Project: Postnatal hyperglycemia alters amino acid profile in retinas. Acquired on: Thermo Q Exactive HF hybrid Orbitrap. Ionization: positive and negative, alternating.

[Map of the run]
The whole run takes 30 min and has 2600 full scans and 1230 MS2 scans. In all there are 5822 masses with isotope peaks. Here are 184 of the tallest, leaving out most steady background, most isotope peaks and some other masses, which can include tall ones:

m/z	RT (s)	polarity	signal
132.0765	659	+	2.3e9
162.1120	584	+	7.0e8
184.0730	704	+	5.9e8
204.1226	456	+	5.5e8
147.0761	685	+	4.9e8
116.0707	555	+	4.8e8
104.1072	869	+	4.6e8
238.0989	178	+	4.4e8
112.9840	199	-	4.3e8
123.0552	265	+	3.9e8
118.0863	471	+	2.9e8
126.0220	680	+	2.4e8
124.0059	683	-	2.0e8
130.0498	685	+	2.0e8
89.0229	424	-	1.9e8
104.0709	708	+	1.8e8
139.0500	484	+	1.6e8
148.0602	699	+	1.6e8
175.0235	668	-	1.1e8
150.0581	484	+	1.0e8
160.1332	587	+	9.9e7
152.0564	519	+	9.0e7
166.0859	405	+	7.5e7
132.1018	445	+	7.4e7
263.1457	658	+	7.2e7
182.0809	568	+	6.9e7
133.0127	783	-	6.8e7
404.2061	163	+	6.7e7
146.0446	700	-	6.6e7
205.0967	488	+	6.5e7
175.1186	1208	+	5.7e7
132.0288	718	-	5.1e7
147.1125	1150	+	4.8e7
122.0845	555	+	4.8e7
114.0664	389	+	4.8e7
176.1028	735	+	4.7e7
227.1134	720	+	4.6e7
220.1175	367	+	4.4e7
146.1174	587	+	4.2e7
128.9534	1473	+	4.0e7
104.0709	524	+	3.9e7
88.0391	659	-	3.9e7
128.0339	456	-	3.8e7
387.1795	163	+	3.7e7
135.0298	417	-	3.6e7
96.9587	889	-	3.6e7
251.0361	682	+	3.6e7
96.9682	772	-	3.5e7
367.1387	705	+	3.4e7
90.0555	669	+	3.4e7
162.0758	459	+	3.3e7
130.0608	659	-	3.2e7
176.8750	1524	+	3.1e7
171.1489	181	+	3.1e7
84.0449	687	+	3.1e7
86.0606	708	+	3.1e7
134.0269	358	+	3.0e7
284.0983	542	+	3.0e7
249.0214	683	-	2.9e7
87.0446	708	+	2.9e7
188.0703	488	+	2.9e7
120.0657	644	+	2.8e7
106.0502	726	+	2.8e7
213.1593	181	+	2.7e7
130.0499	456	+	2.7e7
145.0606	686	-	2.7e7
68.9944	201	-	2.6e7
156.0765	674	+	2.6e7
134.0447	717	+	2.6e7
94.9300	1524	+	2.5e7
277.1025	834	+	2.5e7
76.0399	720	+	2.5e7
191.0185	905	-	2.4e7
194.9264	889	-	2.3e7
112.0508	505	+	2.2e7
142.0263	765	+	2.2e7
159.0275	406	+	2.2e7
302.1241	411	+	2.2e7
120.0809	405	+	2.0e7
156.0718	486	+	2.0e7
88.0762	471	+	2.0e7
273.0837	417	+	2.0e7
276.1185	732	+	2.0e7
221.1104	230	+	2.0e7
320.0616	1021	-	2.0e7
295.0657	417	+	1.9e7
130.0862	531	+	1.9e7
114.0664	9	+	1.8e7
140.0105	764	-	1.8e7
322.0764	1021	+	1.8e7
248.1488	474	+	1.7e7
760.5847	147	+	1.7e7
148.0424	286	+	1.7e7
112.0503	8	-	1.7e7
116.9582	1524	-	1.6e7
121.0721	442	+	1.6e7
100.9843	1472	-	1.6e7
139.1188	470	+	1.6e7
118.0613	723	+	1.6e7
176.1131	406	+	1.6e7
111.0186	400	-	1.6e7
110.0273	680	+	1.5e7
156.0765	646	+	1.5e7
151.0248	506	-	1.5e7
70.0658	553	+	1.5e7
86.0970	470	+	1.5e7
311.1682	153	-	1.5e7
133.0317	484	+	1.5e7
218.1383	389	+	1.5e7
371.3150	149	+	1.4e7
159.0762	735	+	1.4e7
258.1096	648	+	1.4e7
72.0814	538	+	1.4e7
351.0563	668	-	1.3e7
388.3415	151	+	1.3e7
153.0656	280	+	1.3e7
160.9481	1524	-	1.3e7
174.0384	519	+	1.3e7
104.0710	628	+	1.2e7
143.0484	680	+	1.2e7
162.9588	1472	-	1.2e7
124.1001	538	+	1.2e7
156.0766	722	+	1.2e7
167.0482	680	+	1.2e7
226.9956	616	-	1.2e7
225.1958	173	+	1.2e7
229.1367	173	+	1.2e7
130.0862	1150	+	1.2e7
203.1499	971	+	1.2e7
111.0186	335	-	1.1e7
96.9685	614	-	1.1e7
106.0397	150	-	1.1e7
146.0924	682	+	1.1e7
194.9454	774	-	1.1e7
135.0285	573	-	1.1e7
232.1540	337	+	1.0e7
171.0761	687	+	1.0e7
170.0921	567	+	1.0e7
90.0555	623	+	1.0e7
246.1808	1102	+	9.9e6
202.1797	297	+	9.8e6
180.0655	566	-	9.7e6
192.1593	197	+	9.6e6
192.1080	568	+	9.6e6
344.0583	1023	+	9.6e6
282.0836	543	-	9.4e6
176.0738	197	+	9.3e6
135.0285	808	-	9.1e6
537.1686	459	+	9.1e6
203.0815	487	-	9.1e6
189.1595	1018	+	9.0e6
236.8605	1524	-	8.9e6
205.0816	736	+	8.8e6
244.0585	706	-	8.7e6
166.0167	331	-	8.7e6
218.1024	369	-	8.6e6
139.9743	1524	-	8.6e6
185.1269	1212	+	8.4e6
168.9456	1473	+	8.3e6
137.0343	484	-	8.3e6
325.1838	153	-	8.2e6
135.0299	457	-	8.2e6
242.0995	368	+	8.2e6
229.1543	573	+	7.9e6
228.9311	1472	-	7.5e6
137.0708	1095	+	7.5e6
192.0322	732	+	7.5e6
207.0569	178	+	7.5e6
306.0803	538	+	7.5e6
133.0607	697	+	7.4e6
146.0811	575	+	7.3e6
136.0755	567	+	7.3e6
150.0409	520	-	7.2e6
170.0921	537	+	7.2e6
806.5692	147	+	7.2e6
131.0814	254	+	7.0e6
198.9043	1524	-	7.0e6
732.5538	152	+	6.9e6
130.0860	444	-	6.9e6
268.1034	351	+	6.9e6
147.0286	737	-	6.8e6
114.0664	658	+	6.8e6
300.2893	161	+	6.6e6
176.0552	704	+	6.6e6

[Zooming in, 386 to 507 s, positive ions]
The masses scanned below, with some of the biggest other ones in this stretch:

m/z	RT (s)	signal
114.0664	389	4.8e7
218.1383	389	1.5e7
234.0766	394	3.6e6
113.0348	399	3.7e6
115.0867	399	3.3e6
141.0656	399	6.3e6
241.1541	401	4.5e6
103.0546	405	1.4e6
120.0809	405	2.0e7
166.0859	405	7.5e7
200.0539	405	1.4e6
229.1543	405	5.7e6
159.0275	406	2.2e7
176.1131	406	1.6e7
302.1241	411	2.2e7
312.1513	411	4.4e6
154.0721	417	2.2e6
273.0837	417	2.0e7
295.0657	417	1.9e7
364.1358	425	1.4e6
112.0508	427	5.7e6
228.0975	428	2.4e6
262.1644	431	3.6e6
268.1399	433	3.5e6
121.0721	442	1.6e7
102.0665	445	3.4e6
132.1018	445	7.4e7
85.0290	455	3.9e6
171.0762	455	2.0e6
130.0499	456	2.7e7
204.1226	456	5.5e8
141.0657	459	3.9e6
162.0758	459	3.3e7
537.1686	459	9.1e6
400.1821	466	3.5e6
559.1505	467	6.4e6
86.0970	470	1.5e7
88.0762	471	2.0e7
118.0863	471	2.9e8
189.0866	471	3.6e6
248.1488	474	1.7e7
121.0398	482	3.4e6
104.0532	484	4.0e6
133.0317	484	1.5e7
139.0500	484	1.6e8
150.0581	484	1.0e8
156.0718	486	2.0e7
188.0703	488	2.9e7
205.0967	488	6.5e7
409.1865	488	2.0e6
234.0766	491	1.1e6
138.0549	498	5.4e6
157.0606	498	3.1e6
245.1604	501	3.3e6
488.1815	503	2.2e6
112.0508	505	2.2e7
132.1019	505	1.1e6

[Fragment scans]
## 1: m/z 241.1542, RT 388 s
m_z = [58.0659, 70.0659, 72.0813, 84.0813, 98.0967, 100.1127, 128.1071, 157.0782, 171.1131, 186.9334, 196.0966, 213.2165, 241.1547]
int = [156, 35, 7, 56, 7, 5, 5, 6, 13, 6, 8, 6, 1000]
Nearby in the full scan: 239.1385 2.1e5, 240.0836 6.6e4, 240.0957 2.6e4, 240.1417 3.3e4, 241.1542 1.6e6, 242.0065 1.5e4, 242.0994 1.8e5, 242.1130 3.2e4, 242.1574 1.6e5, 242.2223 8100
Ion formula C12H21N2O3+; adduct and structure open. Estimated probability 1.00. Class: Carboxylic acids and derivatives.
Annotated peaks:
m/z 241.1547 C12H21N2O3+ precursor
m/z 196.0966 C10H14NO3+ (C2H7N lost)
m/z 171.1131 C8H15N2O2+ (C4H6O lost)
m/z 98.0967 C6H12N+
m/z 84.0813 C5H10N+
m/z 72.0813 C4H10N+
m/z 70.0659 C4H8N+
m/z 58.0659 C3H8N+

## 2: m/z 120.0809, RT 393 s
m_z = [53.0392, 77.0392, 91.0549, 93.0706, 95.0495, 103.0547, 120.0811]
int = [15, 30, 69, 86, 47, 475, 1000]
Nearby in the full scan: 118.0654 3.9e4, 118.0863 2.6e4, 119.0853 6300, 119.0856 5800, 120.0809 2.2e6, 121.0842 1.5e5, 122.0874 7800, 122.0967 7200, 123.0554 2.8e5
Ion formula C8H10N+; adduct and structure open. Estimated probability 1.00.
Annotated peaks:
m/z 120.0811 C8H10N+ precursor
m/z 103.0547 C8H7+ (NH3 lost)
m/z 93.0706 C7H9+ (HCN lost)
m/z 91.0549 C7H7+ (CH3N lost)
m/z 77.0392 C6H5+ (C2H5N lost)

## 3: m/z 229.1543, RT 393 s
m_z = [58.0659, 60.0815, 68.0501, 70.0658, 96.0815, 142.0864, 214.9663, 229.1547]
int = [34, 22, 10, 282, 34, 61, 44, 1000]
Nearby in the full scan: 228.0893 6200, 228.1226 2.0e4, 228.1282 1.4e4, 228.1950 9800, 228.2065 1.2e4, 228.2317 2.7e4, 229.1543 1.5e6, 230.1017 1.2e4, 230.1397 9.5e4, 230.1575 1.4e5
Ion formula C11H21N2O3+; adduct and structure open. Estimated probability 0.99.
Annotated peaks:
m/z 229.1547 C11H21N2O3+ precursor
m/z 142.0864 C7H12NO2+ (C4H9NO lost)
m/z 96.0815 C6H10N+
m/z 70.0658 C4H8N+
m/z 60.0815 C3H10N+
m/z 58.0659 C3H8N+

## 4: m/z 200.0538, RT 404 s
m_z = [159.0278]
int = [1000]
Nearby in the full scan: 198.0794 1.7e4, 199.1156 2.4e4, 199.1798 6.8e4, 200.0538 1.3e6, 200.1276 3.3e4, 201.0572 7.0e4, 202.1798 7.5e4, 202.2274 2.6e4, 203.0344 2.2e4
Unassigned.

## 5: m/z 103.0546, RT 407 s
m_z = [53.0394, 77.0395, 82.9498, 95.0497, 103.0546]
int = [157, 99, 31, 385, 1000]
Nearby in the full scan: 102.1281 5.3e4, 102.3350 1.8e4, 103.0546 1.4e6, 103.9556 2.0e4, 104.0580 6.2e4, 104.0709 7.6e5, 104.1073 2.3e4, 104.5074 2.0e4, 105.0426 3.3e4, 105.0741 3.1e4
This mass peaks at the same time as that of scan 2, which has this ion among its fragments, so it may be a piece formed before the scan. Without that clue: Ion formula C8H7+; adduct and structure open.

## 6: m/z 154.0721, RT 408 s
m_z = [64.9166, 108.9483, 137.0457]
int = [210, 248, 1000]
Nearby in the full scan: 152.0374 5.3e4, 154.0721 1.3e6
Likely formula C5H7N5O ([M+H]+, ion C5H8N5O+). Estimated probability 0.88.
Candidates for C5H7N5O [M+H]+, with the chance of each:
Hydracarbazine, NNc1ccc(C(N)=O)nn1 0.32
not listed 0.68
Annotated peaks:
m/z 137.0457 C5H5N4O+ (NH3 lost)

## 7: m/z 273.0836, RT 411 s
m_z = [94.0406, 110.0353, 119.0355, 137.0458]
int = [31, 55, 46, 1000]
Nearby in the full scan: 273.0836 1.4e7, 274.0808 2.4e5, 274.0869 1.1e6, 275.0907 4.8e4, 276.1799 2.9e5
Ion formula C10H9N8O2+; adduct and structure open. Estimated probability 0.98.
Annotated peaks:
m/z 137.0458 C5H5N4O+
m/z 119.0355 C5H3N4+
m/z 110.0353 C4H4N3O+

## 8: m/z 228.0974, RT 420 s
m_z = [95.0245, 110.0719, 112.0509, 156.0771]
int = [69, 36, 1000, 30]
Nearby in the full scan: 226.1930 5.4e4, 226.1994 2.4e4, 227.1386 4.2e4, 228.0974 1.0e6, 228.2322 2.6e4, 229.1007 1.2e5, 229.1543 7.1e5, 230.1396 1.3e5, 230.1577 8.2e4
Ion formula C9H14N3O4+; adduct and structure open. Estimated probability 1.00.
Annotated peaks:
m/z 112.0509 C4H6N3O+
m/z 95.0245 C4H3N2O+

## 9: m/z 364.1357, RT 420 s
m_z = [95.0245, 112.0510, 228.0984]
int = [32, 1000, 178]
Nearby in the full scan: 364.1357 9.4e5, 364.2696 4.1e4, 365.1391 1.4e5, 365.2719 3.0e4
Ranked ion formulas (unconfirmed): C14H18N7O5+, score 0.68. If right, neutral C14H17N7O5, [M+H]+. If C14H18N7O5+: assigned product ions: 228.0984 C9H14N3O4+, 112.0510 C4H6N3O+.

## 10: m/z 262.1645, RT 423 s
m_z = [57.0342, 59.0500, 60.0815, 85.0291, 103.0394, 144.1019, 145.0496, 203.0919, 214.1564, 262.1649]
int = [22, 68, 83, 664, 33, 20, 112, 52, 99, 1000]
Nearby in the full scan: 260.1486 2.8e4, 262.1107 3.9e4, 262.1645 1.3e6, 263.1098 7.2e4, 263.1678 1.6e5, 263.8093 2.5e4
Lipid: CAR 5:0;O (C12H23NO5, [M+H]+).
Annotated peaks:
m/z 262.1649 C12H24NO5+ precursor
m/z 203.0919 C9H15O5+ (C3H9N lost)
m/z 145.0496 C6H9O4+
m/z 103.0394 C4H7O3+
m/z 85.0291 C4H5O2+
m/z 60.0815 C3H10N+
m/z 59.0500 C3H7O+

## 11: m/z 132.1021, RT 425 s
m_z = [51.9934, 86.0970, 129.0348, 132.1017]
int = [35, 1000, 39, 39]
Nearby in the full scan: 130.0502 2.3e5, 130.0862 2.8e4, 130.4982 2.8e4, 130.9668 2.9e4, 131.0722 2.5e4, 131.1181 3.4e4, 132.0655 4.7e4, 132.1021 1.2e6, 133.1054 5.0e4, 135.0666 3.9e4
Ion formula C6H14NO2+; adduct and structure open. Estimated probability 0.92.
Candidates for C6H13NO2 [M+H]+, with the chance of each:
Isoleucine, CCC(C)C(N)C(=O)O 0.17
Leucine, CC(C)CC(N)C(=O)O 0.04
not listed 0.79
Annotated peaks:
m/z 132.1017 C6H14NO2+ precursor
m/z 86.0970 C5H12N+ (CH2O2 lost)

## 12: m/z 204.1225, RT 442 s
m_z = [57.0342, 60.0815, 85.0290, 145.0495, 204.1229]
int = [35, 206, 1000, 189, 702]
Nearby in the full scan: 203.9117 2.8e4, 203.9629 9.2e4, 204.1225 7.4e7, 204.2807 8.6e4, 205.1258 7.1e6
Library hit: Acetylcarnitine; C9H17NO4; [M+H]+; CC(=O)OC(CC(=O)[O-])C[N+](C)(C)C.
Annotated peaks:
m/z 204.1229 C9H18NO4+ precursor
m/z 145.0495 C6H9O4+ (C3H9N lost)
m/z 85.0290 C4H5O2+ acylcarnitine marker
m/z 60.0815 C3H10N+ protonated trimethylamine
m/z 57.0342 C3H5O+

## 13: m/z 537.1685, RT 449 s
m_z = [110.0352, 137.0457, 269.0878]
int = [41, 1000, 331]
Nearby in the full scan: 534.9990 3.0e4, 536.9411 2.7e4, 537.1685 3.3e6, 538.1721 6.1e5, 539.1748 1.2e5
Ion formula C20H25N8O10+; adduct and structure open. Estimated probability 0.98.
Annotated peaks:
m/z 137.0457 C5H5N4O+
m/z 110.0352 C4H4N3O+

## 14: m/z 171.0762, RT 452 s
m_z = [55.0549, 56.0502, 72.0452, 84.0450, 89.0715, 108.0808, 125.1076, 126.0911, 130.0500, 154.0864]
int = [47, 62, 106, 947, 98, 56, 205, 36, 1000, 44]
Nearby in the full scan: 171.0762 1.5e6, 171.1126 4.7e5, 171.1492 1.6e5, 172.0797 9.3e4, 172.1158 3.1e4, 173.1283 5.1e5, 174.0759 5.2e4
Ion formula C7H11N2O3+; adduct and structure open. Estimated probability 1.00.
Annotated peaks:
m/z 130.0500 C5H8NO3+ (C2H3N lost)
m/z 89.0715 C3H9N2O+ (C4H2O2 lost)
m/z 84.0450 C4H6NO+ (C3H5NO2 lost)
m/z 72.0452 C3H6NO+ (C4H5NO2 lost)
m/z 56.0502 C3H6N+
m/z 55.0549 C4H7+

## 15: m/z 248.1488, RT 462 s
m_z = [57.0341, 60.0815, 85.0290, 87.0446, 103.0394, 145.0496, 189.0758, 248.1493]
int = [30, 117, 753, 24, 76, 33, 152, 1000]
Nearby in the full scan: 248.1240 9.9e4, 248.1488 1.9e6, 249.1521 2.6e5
C11H21NO5, seen as [M+H]+: CAR 4:0;O.
Annotated peaks:
m/z 248.1493 C11H22NO5+ precursor
m/z 189.0758 C8H13O5+ (C3H9N lost)
m/z 103.0394 C4H7O3+
m/z 85.0290 C4H5O2+
m/z 60.0815 C3H10N+

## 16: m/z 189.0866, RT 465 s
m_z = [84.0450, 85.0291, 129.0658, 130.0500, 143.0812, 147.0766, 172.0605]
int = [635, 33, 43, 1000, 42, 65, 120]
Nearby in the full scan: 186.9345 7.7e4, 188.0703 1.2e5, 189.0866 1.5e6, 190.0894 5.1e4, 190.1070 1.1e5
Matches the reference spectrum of Aceglutamide. Formula C7H12N2O4, ion [M+H]+, structure CC(=O)NC(CCC(N)=O)C(=O)O.
Annotated peaks:
m/z 172.0605 C7H10NO4+ (NH3 lost)
m/z 147.0766 C5H11N2O3+ (C2H2O lost)
m/z 143.0812 C6H11N2O2+ (CH2O2 lost)
m/z 130.0500 C5H8NO3+ (C2H5NO lost)
m/z 129.0658 C5H9N2O2+ (C2H4O2 lost)
m/z 84.0450 C4H6NO+

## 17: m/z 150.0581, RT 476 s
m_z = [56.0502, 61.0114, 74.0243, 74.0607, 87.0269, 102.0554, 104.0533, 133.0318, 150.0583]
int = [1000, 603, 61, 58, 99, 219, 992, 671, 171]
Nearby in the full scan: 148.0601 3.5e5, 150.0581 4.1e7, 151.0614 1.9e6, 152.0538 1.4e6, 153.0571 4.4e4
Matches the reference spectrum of Methionine. Formula C5H11NO2S, ion [M+H]+, structure CSCCC(N)C(=O)O.
Annotated peaks:
m/z 150.0583 C5H12NO2S+ precursor
m/z 133.0318 C5H9O2S+ (NH3 lost)
m/z 104.0533 C4H10NS+ (CH2O2 lost)
m/z 102.0554 C4H8NO2+ (CH4S lost)
m/z 87.0269 C4H7S+ (CH5NO2 lost)
m/z 74.0607 C3H8NO+ (C2H4OS lost)
m/z 74.0243 C2H4NO2+ (C3H8S lost)
m/z 61.0114 C2H5S+ (C3H7NO2 lost)
m/z 56.0502 C3H6N+ (C2H6O2S lost)

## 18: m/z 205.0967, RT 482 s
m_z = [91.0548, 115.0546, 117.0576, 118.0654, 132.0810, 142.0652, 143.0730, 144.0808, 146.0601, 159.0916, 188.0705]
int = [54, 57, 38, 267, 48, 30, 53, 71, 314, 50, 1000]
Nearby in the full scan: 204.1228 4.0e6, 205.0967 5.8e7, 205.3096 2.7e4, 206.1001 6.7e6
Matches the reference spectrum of Tryptophan. Formula C11H12N2O2, ion [M+H]+, structure NC(Cc1c[nH]c2ccccc12)C(=O)O.
Annotated peaks:
m/z 188.0705 C11H10NO2+ (NH3 lost)
m/z 159.0916 C10H11N2+ tryptophan immonium
m/z 146.0601 C9H8NO+ (C2H5NO lost)
m/z 144.0808 C10H10N+ (CH3NO2 lost)
m/z 142.0652 C10H8N+ (CH5NO2 lost)
m/z 132.0810 C9H10N+ (*Cc1c[nH]c2ccccc12)
m/z 118.0654 C8H8N+ (*c1c[nH]c2ccccc12)
m/z 115.0546 C9H7+ (C2H6N2O2 lost)
m/z 91.0548 C7H7+

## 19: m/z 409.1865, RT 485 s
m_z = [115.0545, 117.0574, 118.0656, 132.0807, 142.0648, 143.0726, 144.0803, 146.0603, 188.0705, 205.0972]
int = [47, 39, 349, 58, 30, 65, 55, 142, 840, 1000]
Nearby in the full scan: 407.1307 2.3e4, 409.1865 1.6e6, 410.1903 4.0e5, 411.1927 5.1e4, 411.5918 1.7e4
Comes out with scan 18, and together they fit one molecule, C11H12N2O2, as [M+H]+ there and [2M+H]+ here. That would make the ion C22H25N4O4+.
Annotated peaks:
m/z 205.0972 C11H13N2O2+
m/z 188.0705 C11H10NO2+
m/z 146.0603 C9H8NO+
m/z 144.0803 C10H10N+
m/z 132.0807 C9H10N+
m/z 118.0656 C8H8N+
m/z 115.0545 C9H7+

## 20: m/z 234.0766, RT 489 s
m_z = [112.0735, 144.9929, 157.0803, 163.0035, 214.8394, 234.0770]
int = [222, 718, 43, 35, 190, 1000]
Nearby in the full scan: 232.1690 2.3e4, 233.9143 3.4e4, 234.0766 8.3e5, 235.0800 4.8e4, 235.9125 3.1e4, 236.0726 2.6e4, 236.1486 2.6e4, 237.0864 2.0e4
Ion formula C7H17NNaO4S+; adduct and structure open. Estimated probability 0.91.
Candidates for C7H17NO4S [M+Na]+, with the chance of each:
C[N+](C)(CCO)CCCS(=O)(=O)[O-] 0.12
not listed 0.88
Annotated peaks:
m/z 234.0770 C7H17NNaO4S+ precursor
m/z 163.0035 C3H8NaO4S+ (C4H9N lost)
m/z 144.9929 C3H6NaO3S+ (C4H11NO lost)
m/z 112.0735 C4H11NNaO+

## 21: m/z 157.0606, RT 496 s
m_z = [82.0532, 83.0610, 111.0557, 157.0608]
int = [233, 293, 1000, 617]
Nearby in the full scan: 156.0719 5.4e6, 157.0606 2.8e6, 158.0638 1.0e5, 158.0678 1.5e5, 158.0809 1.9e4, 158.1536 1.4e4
Likely O=C(O)C(O)Cc1c[nH]cn1 (C6H8N2O3, [M+H]+). Estimated probability 0.81.
Candidates for C6H8N2O3 [M+H]+, with the chance of each:
O=C(O)C(O)Cc1c[nH]cn1 0.81
not listed 0.19
Annotated peaks:
m/z 157.0608 C6H9N2O3+ precursor
m/z 111.0557 C5H7N2O+ (CH2O2 lost)
m/z 83.0610 C4H7N2+ (*Cc1c[nH]cn1)

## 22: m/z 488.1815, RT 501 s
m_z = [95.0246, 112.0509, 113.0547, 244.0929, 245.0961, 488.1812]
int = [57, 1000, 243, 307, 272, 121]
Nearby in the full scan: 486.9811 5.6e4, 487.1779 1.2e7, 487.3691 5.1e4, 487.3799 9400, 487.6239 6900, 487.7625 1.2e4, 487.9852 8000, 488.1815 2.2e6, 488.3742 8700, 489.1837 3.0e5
Small ions: 112.0509 C4H6N3O+, 95.0246 C4H3N2O+. Ranked ion formulas (unconfirmed): C25H28F2N3O3S+, score 0.50. If right, neutral C25H27F2N3O3S, [M+H]+.

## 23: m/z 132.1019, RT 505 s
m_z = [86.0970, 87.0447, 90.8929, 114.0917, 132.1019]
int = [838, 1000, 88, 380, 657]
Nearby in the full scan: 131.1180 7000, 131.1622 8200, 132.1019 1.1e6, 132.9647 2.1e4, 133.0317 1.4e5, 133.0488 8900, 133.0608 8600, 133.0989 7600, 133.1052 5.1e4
Likely formula C6H13NO2 ([M+H]+, ion C6H14NO2+). Estimated probability 0.87.
Annotated peaks:
m/z 132.1019 C6H14NO2+ precursor
m/z 114.0917 C6H12NO+ (H2O lost)
m/z 87.0447 C4H7O2+ (C2H7N lost)
m/z 86.0970 C5H12N+ (CH2O2 lost)

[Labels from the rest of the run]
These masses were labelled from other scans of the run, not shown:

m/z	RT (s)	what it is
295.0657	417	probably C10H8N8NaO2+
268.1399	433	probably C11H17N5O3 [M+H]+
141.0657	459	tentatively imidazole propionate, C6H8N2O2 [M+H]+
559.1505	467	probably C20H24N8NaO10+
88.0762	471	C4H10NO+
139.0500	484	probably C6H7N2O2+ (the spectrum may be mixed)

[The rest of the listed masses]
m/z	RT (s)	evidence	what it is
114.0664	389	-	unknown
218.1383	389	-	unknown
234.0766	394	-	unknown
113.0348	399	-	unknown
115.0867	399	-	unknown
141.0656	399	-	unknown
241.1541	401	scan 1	C12H21N2O3+
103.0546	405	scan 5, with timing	C8H7+, probably an in-source fragment of the molecule that gives 120.0809 (C8H10N+)
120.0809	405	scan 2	C8H10N+
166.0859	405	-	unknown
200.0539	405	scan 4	unknown
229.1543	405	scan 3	C11H21N2O3+
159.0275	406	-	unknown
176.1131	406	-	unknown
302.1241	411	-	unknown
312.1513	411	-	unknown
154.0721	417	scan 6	probably C5H7N5O [M+H]+
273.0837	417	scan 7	C10H9N8O2+
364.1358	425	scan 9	unknown
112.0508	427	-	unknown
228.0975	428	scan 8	C9H14N3O4+
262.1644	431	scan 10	CAR 5:0;O, C12H23NO5 [M+H]+
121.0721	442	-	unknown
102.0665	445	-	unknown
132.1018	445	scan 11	C6H14NO2+
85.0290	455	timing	probably an in-source fragment of the molecule that gives 204.1226 (putatively Acetylcarnitine)
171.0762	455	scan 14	C7H11N2O3+
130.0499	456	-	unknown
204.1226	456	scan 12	putatively Acetylcarnitine, C9H17NO4 [M+H]+
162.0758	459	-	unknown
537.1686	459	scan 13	C20H25N8O10+
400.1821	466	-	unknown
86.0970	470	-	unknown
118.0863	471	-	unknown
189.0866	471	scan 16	putatively Aceglutamide, C7H12N2O4 [M+H]+
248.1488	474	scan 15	putatively CAR 4:0;O, C11H21NO5 [M+H]+
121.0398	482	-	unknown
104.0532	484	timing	probably an in-source fragment of the molecule that gives 150.0581 (putatively Methionine)
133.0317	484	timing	probably [M+H-NH3]+ of the molecule that gives 150.0581 (putatively Methionine)
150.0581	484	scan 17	putatively Methionine, C5H11NO2S [M+H]+
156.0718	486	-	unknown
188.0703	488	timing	probably [M+H-NH3]+ of the molecule that gives 205.0967 (putatively Tryptophan)
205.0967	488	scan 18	putatively Tryptophan, C11H12N2O2 [M+H]+
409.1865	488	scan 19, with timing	probably [2M+H]+ of the molecule that gives 205.0967 (putatively Tryptophan)
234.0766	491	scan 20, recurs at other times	C7H17NNaO4S+ (perhaps background, or a peak's tail)
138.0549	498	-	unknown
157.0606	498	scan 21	likely O=C(O)C(O)Cc1c[nH]cn1, C6H8N2O3 [M+H]+
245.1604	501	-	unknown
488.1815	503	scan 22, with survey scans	probably an isotope peak of 487.1779
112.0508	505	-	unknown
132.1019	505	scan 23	probably C6H13NO2 [M+H]+

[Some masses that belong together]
- At 456 s, 2 masses probably come from one molecule, putatively Acetylcarnitine (C9H17NO4): 204.1226 [M+H]+ and 85.0290 fragment.
- At 484 s, 3 masses probably come from one molecule, putatively Methionine (C5H11NO2S): 150.0581 [M+H]+, 133.0317 [M+H-NH3]+ and 104.0532 fragment.
- At 488 s, 3 masses probably come from one molecule, putatively Tryptophan (C11H12N2O2): 205.0967 [M+H]+, 409.1865 [2M+H]+ and 188.0703 [M+H-NH3]+.